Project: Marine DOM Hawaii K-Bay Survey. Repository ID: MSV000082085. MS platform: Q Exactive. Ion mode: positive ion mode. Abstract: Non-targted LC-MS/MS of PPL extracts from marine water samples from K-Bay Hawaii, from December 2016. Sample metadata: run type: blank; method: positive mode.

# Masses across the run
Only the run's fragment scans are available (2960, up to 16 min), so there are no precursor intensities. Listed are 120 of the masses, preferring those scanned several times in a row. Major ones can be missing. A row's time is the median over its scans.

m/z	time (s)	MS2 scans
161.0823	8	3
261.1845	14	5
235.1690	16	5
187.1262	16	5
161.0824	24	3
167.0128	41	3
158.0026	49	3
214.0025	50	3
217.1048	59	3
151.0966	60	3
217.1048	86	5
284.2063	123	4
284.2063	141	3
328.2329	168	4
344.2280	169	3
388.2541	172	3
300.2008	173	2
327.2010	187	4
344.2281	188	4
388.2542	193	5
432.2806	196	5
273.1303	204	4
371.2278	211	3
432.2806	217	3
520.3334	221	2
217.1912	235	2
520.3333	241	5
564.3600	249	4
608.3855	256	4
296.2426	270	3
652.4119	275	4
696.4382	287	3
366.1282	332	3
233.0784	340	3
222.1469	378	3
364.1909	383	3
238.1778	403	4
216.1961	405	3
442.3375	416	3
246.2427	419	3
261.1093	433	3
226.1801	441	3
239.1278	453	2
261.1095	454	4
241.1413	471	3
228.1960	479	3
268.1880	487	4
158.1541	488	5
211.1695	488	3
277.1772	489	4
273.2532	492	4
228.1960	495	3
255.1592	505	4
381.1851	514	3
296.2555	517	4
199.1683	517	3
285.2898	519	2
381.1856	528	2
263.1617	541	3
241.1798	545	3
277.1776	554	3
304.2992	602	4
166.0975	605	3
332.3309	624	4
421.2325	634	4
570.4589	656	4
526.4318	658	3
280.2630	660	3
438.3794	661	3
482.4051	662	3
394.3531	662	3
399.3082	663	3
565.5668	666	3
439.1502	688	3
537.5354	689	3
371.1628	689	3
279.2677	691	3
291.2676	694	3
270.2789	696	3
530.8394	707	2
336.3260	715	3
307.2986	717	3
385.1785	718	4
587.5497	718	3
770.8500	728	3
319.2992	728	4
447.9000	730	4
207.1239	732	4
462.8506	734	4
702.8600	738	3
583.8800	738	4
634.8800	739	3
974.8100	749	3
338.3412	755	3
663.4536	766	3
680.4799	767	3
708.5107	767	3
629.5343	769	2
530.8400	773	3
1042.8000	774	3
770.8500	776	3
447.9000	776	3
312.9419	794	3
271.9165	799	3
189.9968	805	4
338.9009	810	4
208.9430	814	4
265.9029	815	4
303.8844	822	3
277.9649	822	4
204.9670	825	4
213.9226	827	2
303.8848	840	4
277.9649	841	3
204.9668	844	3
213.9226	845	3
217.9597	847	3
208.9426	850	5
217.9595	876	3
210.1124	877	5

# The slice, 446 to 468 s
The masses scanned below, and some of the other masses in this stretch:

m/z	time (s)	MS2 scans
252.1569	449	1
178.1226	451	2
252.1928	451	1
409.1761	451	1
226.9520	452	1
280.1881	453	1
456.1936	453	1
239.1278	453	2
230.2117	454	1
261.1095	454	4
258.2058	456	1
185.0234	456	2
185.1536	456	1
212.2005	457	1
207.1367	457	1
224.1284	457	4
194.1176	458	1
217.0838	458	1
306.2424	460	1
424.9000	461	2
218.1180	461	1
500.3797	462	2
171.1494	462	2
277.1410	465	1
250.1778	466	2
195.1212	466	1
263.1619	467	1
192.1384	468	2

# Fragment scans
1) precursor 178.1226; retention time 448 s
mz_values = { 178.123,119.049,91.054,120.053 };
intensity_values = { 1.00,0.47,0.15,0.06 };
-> The ion is C11H16NO+.
Peak formulas, by exact mass:
- m/z 178.123 C11H16NO+ precursor
- m/z 119.049 C8H7O+ loss of C3H9N
- m/z 91.054 C7H7+ loss of C4H9NO

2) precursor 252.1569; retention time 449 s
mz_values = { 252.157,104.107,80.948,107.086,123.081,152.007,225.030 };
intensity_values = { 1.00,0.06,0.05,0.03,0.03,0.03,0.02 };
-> C12H23NNaO3+; most likely C12H23NO3 as [M+Na]+. No structure assigned. Likely class: Fatty Acyls. Another ion of the same compound would help confirm this.
Peak formulas, by exact mass:
- m/z 252.157 C12H23NNaO3+ precursor
- m/z 123.081 C8H11O+
- m/z 107.086 C8H11+
- m/z 104.107 C5H14NO+ loss of C7H9NaO2

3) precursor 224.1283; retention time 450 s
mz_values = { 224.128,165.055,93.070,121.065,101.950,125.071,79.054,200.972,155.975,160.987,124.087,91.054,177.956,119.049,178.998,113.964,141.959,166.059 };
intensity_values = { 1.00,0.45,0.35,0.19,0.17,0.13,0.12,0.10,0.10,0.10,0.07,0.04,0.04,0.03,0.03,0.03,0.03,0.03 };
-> The ion is C12H18NO3+.
Peak formulas, by exact mass:
- m/z 224.128 C12H18NO3+ precursor
- m/z 165.055 C9H9O3+ loss of C3H9N
- m/z 121.065 C8H9O+ loss of C4H9NO2
- m/z 119.049 C8H7O+ loss of C4H11NO2
- m/z 93.070 C7H9+ loss of C5H9NO3
- m/z 91.054 C7H7+ loss of C5H11NO3
- m/z 79.054 C6H7+ loss of C6H11NO3

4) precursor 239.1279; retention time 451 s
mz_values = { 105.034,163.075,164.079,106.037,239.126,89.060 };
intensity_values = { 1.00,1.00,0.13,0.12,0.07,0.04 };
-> C13H19O4+; most likely C13H18O4 as [M+H]+. No structure assigned.
Peak formulas, by exact mass:
- m/z 239.126 C13H19O4+ precursor
- m/z 163.075 C10H11O2+ loss of C3H8O2
- m/z 105.034 C7H5O+ loss of C6H14O3
Candidates for C13H18O4 [M+H]+, with the chance of each:
- 14% 2-[2-(2-methoxyethoxy)ethoxy]-1-phenylethanone, COCCOCCOCC(=O)c1ccccc1
- 9% 1-(2-hydroxypropoxy)propan-2-yl benzoate, CC(O)COCC(C)OC(=O)c1ccccc1
- 77% other

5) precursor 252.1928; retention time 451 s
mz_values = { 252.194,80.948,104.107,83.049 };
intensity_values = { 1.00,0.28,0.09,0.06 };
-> The ion is C13H27NNaO2+. Another ion of the same compound would help confirm this.

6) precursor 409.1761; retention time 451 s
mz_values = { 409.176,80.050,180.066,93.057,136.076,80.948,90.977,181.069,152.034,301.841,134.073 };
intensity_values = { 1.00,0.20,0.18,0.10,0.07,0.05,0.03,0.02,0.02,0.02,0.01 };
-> Tentative composition C23H25N2O5+. Likely class: Benzene and substituted derivatives.
Peak formulas, by exact mass:
- m/z 409.176 C23H25N2O5+ precursor
- m/z 180.066 C9H10NO3+
- m/z 152.034 C7H6NO3+
- m/z 136.076 C8H10NO+
- m/z 93.057 C6H7N+•
- m/z 80.050 C5H6N+

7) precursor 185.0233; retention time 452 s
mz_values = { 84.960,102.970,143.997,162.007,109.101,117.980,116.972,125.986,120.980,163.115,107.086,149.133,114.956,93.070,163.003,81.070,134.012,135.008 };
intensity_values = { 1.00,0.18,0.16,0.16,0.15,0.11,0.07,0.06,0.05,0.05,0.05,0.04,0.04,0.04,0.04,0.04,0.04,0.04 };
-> Probably not a sample metabolite as such: calcium adduct ion, CaC5H9N2O3+. A better scan would help confirm this.

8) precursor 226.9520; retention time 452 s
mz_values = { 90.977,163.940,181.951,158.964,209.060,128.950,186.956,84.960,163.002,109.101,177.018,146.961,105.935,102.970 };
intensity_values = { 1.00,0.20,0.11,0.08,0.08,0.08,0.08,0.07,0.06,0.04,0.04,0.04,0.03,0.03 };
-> Reads as salt cluster ion.

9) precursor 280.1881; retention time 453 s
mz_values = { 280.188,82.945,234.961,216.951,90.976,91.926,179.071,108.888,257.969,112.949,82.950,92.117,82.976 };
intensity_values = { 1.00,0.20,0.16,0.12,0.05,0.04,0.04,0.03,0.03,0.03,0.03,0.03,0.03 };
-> Tentative composition C14H27NNaO3+. Another ion of the same compound would help confirm this.

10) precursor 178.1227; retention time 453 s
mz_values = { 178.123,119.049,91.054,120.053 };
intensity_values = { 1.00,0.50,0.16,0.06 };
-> The ion is C11H16NO+.
Peak formulas, by exact mass:
- m/z 178.123 C11H16NO+ precursor
- m/z 119.049 C8H7O+ loss of C3H9N
- m/z 91.054 C7H7+ loss of C4H9NO

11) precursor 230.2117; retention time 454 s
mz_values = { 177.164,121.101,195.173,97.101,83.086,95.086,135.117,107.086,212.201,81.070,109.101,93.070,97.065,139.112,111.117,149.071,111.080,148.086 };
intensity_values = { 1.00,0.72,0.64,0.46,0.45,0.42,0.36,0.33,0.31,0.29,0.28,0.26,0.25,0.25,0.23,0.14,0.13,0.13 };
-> C13H28NO2+; most likely C13H27NO2 as [M+H]+. No structure assigned. Likely class: Fatty Acyls.
Peak formulas, by exact mass:
- m/z 212.201 C13H26NO+ loss of H2O
- m/z 195.173 C13H23O+ loss of H2O + NH3
- m/z 177.164 C13H21+ loss of 2 H2O + NH3
- m/z 135.117 C10H15+
- m/z 121.101 C9H13+
- m/z 111.117 C8H15+ loss of C5H13NO2
- m/z 111.080 C7H11O+
- m/z 109.101 C8H13+
- m/z 107.086 C8H11+
- m/z 97.101 C7H13+ loss of C6H15NO2
- m/z 97.065 C6H9O+
- m/z 95.086 C7H11+
- m/z 93.070 C7H9+
- m/z 83.086 C6H11+ loss of C7H17NO2
- m/z 81.070 C6H9+
Candidates for C13H27NO2 [M+H]+, with the chance of each:
- 7% NC(=O)CCCCCCCCCCCCO (in silico)
- 5% 13-amino-tridecanoic acid, NCCCCCCCCCCCCC(=O)O
- 5% 12-aminotridecanoic acid, CC(N)CCCCCCCCCCC(=O)O
- 83% other

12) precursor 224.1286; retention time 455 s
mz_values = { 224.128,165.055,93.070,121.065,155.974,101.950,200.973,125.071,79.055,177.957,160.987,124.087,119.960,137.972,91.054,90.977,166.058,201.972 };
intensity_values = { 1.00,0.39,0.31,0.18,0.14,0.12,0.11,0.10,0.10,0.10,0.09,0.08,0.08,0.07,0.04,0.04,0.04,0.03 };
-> The ion is C12H18NO3+.
Peak formulas, by exact mass:
- m/z 224.128 C12H18NO3+ precursor
- m/z 165.055 C9H9O3+ loss of C3H9N
- m/z 121.065 C8H9O+ loss of C4H9NO2
- m/z 93.070 C7H9+ loss of C5H9NO3
- m/z 91.054 C7H7+ loss of C5H11NO3
- m/z 79.055 C6H7+ loss of C6H11NO3

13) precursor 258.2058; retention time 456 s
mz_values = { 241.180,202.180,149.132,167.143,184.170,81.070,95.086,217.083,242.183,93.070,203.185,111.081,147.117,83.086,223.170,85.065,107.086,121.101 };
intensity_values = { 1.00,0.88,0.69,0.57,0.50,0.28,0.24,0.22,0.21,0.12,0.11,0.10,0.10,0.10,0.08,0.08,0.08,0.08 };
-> The ion is C14H28NO3+.
Peak formulas, by exact mass:
- m/z 241.180 C14H25O3+ loss of NH3
- m/z 223.170 C14H23O2+ loss of H2O + NH3
- m/z 202.180 C11H24NO2+ loss of C3H4O
- m/z 184.170 C11H22NO+ loss of C3H6O2
- m/z 167.143 C11H19O+ loss of C3H9NO2
- m/z 149.132 C11H17+
- m/z 147.117 C11H15+
- m/z 121.101 C9H13+
- m/z 111.081 C7H11O+ loss of C7H17NO2
- m/z 107.086 C8H11+
- m/z 95.086 C7H11+ loss of C7H17NO3
- m/z 93.070 C7H9+
- m/z 85.065 C5H9O+ loss of C9H19NO2
- m/z 83.086 C6H11+ loss of C8H17NO3
- m/z 81.070 C6H9+ loss of C8H19NO3

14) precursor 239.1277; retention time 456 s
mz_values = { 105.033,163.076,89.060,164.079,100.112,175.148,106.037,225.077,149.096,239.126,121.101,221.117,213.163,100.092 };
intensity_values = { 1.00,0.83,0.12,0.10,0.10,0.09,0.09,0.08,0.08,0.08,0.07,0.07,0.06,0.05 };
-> C13H19O4+; most likely C13H18O4 as [M+H]+. No structure assigned.
Peak formulas, by exact mass:
- m/z 239.126 C13H19O4+ precursor
- m/z 221.117 C13H17O3+ loss of H2O
- m/z 163.076 C10H11O2+ loss of C3H8O2
- m/z 149.096 C10H13O+ loss of C3H6O3
- m/z 121.101 C9H13+ loss of C4H6O4
- m/z 105.033 C7H5O+ loss of C6H14O3
- m/z 89.060 C4H9O2+ loss of C9H10O2
Candidates for C13H18O4 [M+H]+, with the chance of each:
- 14% 2-[2-(2-methoxyethoxy)ethoxy]-1-phenylethanone, COCCOCCOCC(=O)c1ccccc1
- 9% 1-(2-hydroxypropoxy)propan-2-yl benzoate, CC(O)COCC(C)OC(=O)c1ccccc1
- 77% other

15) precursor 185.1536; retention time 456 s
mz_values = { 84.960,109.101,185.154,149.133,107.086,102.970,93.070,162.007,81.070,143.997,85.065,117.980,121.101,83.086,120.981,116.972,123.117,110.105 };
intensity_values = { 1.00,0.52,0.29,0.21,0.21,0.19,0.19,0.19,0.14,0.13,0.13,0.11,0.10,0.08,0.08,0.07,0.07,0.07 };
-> Tentative composition C11H21O2+. This spectrum alone may not be enough to confirm it.

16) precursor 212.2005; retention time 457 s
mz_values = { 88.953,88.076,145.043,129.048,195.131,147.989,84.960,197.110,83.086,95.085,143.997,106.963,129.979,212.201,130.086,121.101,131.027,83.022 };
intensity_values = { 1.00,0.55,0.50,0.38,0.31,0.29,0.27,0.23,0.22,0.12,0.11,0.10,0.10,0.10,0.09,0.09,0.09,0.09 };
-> C13H26NO+; most likely C13H25NO as [M+H]+. No structure assigned. Much of the strong signal is not assigned to this ion.

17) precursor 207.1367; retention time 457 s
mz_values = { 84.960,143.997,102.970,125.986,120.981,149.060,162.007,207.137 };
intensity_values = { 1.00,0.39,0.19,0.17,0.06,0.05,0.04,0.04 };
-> Tentative composition C13H19O2+. A better scan would help confirm this. Much of the strong signal is not assigned to this ion.

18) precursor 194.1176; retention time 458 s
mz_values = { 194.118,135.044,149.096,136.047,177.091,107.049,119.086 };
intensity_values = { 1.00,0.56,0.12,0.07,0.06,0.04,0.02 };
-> The ion is C11H16NO2+.
Peak formulas, by exact mass:
- m/z 194.118 C11H16NO2+ precursor
- m/z 177.091 C11H13O2+ loss of NH3
- m/z 149.096 C10H13O+ loss of CH3NO
- m/z 135.044 C8H7O2+ loss of C3H9N
- m/z 107.049 C7H7O+ loss of C4H9NO

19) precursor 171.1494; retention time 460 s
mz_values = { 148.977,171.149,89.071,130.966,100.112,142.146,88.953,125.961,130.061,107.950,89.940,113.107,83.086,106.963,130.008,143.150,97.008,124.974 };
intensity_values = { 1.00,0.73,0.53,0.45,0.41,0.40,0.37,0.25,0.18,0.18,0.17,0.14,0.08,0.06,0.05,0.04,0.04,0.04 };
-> C9H19N2O+; most likely C9H18N2O as [M+H]+. No structure assigned. Much of the strong signal is not assigned to this ion.

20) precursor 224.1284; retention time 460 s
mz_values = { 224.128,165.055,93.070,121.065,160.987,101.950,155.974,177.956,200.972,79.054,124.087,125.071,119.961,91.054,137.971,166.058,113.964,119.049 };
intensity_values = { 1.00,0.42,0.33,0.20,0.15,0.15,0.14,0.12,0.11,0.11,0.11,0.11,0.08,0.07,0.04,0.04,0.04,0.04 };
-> The ion is C12H18NO3+.
Peak formulas, by exact mass:
- m/z 224.128 C12H18NO3+ precursor
- m/z 165.055 C9H9O3+ loss of C3H9N
- m/z 121.065 C8H9O+ loss of C4H9NO2
- m/z 119.049 C8H7O+ loss of C4H11NO2
- m/z 93.070 C7H9+ loss of C5H9NO3
- m/z 91.054 C7H7+ loss of C5H11NO3
- m/z 79.054 C6H7+ loss of C6H11NO3

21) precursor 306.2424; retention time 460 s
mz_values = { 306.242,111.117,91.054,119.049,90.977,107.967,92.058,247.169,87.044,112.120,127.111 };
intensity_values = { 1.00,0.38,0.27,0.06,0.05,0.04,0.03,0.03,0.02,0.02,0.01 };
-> Tentative composition C19H32NO2+.
Peak formulas, by exact mass:
- m/z 306.242 C19H32NO2+ precursor
- m/z 247.169 C16H23O2+ loss of C3H9N
- m/z 119.049 C8H7O+ loss of C11H25NO
- m/z 111.117 C8H15+ loss of C11H17NO2
- m/z 91.054 C7H7+
- m/z 87.044 C4H7O2+

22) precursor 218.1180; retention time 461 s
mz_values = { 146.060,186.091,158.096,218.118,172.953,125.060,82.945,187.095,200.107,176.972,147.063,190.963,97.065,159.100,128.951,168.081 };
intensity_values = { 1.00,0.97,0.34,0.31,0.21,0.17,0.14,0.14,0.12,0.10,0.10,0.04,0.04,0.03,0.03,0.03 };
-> C13H16NO2+; most likely C13H15NO2 as [M+H]+. No structure assigned.
Peak formulas, by exact mass:
- m/z 218.118 C13H16NO2+ precursor
- m/z 200.107 C13H14NO+ loss of H2O
- m/z 186.091 C12H12NO+ loss of CH4O
- m/z 158.096 C11H12N+ loss of C2H4O2
- m/z 146.060 C9H8NO+ loss of C4H8O
- m/z 125.060 C7H9O2+ loss of C6H7N
- m/z 97.065 C6H9O+ loss of C7H7NO

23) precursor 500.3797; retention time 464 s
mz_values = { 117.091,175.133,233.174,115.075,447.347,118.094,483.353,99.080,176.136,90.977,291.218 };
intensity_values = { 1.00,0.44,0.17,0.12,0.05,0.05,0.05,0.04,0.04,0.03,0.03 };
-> Likely PPG (8), CC(O)COC(C)COC(C)COC(C)COC(C)COC(C)COC(C)COC(C)CO (C24H50O9, [M+NH4]+). Likely class: Organooxygen compounds.
Peak formulas, by exact mass:
- m/z 483.353 C24H51O9+ loss of NH3
- m/z 233.174 C12H25O4+
- m/z 175.133 C9H19O3+
- m/z 117.091 C6H13O2+
- m/z 115.075 C6H11O2+
Candidates for C24H50O9 [M+NH4]+, with the chance of each:
- 76% PPG (8), CC(O)COC(C)COC(C)COC(C)COC(C)COC(C)COC(C)COC(C)CO
- 5% OCCCOCCCOCCCOCCCOCCCOCCCOCCCOCCCO
- 4% CC(O)COC(C)COC(C)COC(C)COCC(C)OCC(C)OCC(C)OCC(C)O
- 15% other

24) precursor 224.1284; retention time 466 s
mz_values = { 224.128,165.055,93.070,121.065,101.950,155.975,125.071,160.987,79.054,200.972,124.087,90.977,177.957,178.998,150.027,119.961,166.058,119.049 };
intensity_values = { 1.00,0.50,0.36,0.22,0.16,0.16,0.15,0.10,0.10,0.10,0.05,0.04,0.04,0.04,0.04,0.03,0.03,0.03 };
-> The ion is C12H18NO3+.
Peak formulas, by exact mass:
- m/z 224.128 C12H18NO3+ precursor
- m/z 165.055 C9H9O3+ loss of C3H9N
- m/z 121.065 C8H9O+ loss of C4H9NO2
- m/z 119.049 C8H7O+ loss of C4H11NO2
- m/z 93.070 C7H9+ loss of C5H9NO3
- m/z 79.054 C6H7+ loss of C6H11NO3

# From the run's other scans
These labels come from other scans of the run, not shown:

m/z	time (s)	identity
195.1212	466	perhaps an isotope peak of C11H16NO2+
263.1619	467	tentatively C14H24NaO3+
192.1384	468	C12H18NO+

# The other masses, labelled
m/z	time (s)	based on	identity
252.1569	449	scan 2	probably C12H23NO3 [M+Na]+
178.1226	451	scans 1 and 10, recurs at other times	C11H16NO+ (perhaps background, or a peak's tail)
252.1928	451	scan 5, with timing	probably [M+Na]+ of the molecule that gives 230.2117 (C13H27NO2)
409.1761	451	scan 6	tentatively C23H25N2O5+
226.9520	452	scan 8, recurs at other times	probably a salt cluster ion (perhaps background, or a peak's tail)
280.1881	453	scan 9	tentatively C14H27NNaO3+
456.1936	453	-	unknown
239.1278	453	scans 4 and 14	probably C13H18O4 [M+H]+
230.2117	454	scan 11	probably C13H27NO2 [M+H]+
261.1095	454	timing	probably [M+Na]+ of the molecule that gives 239.1278 (C13H18O4)
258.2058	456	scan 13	C14H28NO3+
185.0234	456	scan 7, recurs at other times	probably a calcium adduct ion (perhaps background, or a peak's tail)
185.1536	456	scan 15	tentatively C11H21O2+
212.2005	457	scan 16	probably C13H25NO [M+H]+ (the spectrum may be mixed)
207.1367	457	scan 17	tentatively C13H19O2+ (the spectrum may be mixed)
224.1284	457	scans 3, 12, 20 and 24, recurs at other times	C12H18NO3+ (perhaps background, or a peak's tail)
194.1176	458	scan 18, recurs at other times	C11H16NO2+ (perhaps background, or a peak's tail)
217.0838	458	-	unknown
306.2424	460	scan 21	tentatively C19H32NO2+
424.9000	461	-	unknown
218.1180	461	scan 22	probably C13H15NO2 [M+H]+
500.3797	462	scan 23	likely PPG (8), C24H50O9 [M+NH4]+, usually a lab contaminant
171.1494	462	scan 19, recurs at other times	probably C9H18N2O [M+H]+ (the spectrum may be mixed) (perhaps background, or a peak's tail)
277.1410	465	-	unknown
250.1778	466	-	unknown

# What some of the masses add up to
- At 453 s, 2 masses probably come from one molecule, C13H18O4: 239.1278 [M+H]+ and 261.1095 [M+Na]+.
- At 454 s, 2 masses probably come from one molecule, C13H27NO2: 230.2117 [M+H]+ and 252.1928 [M+Na]+.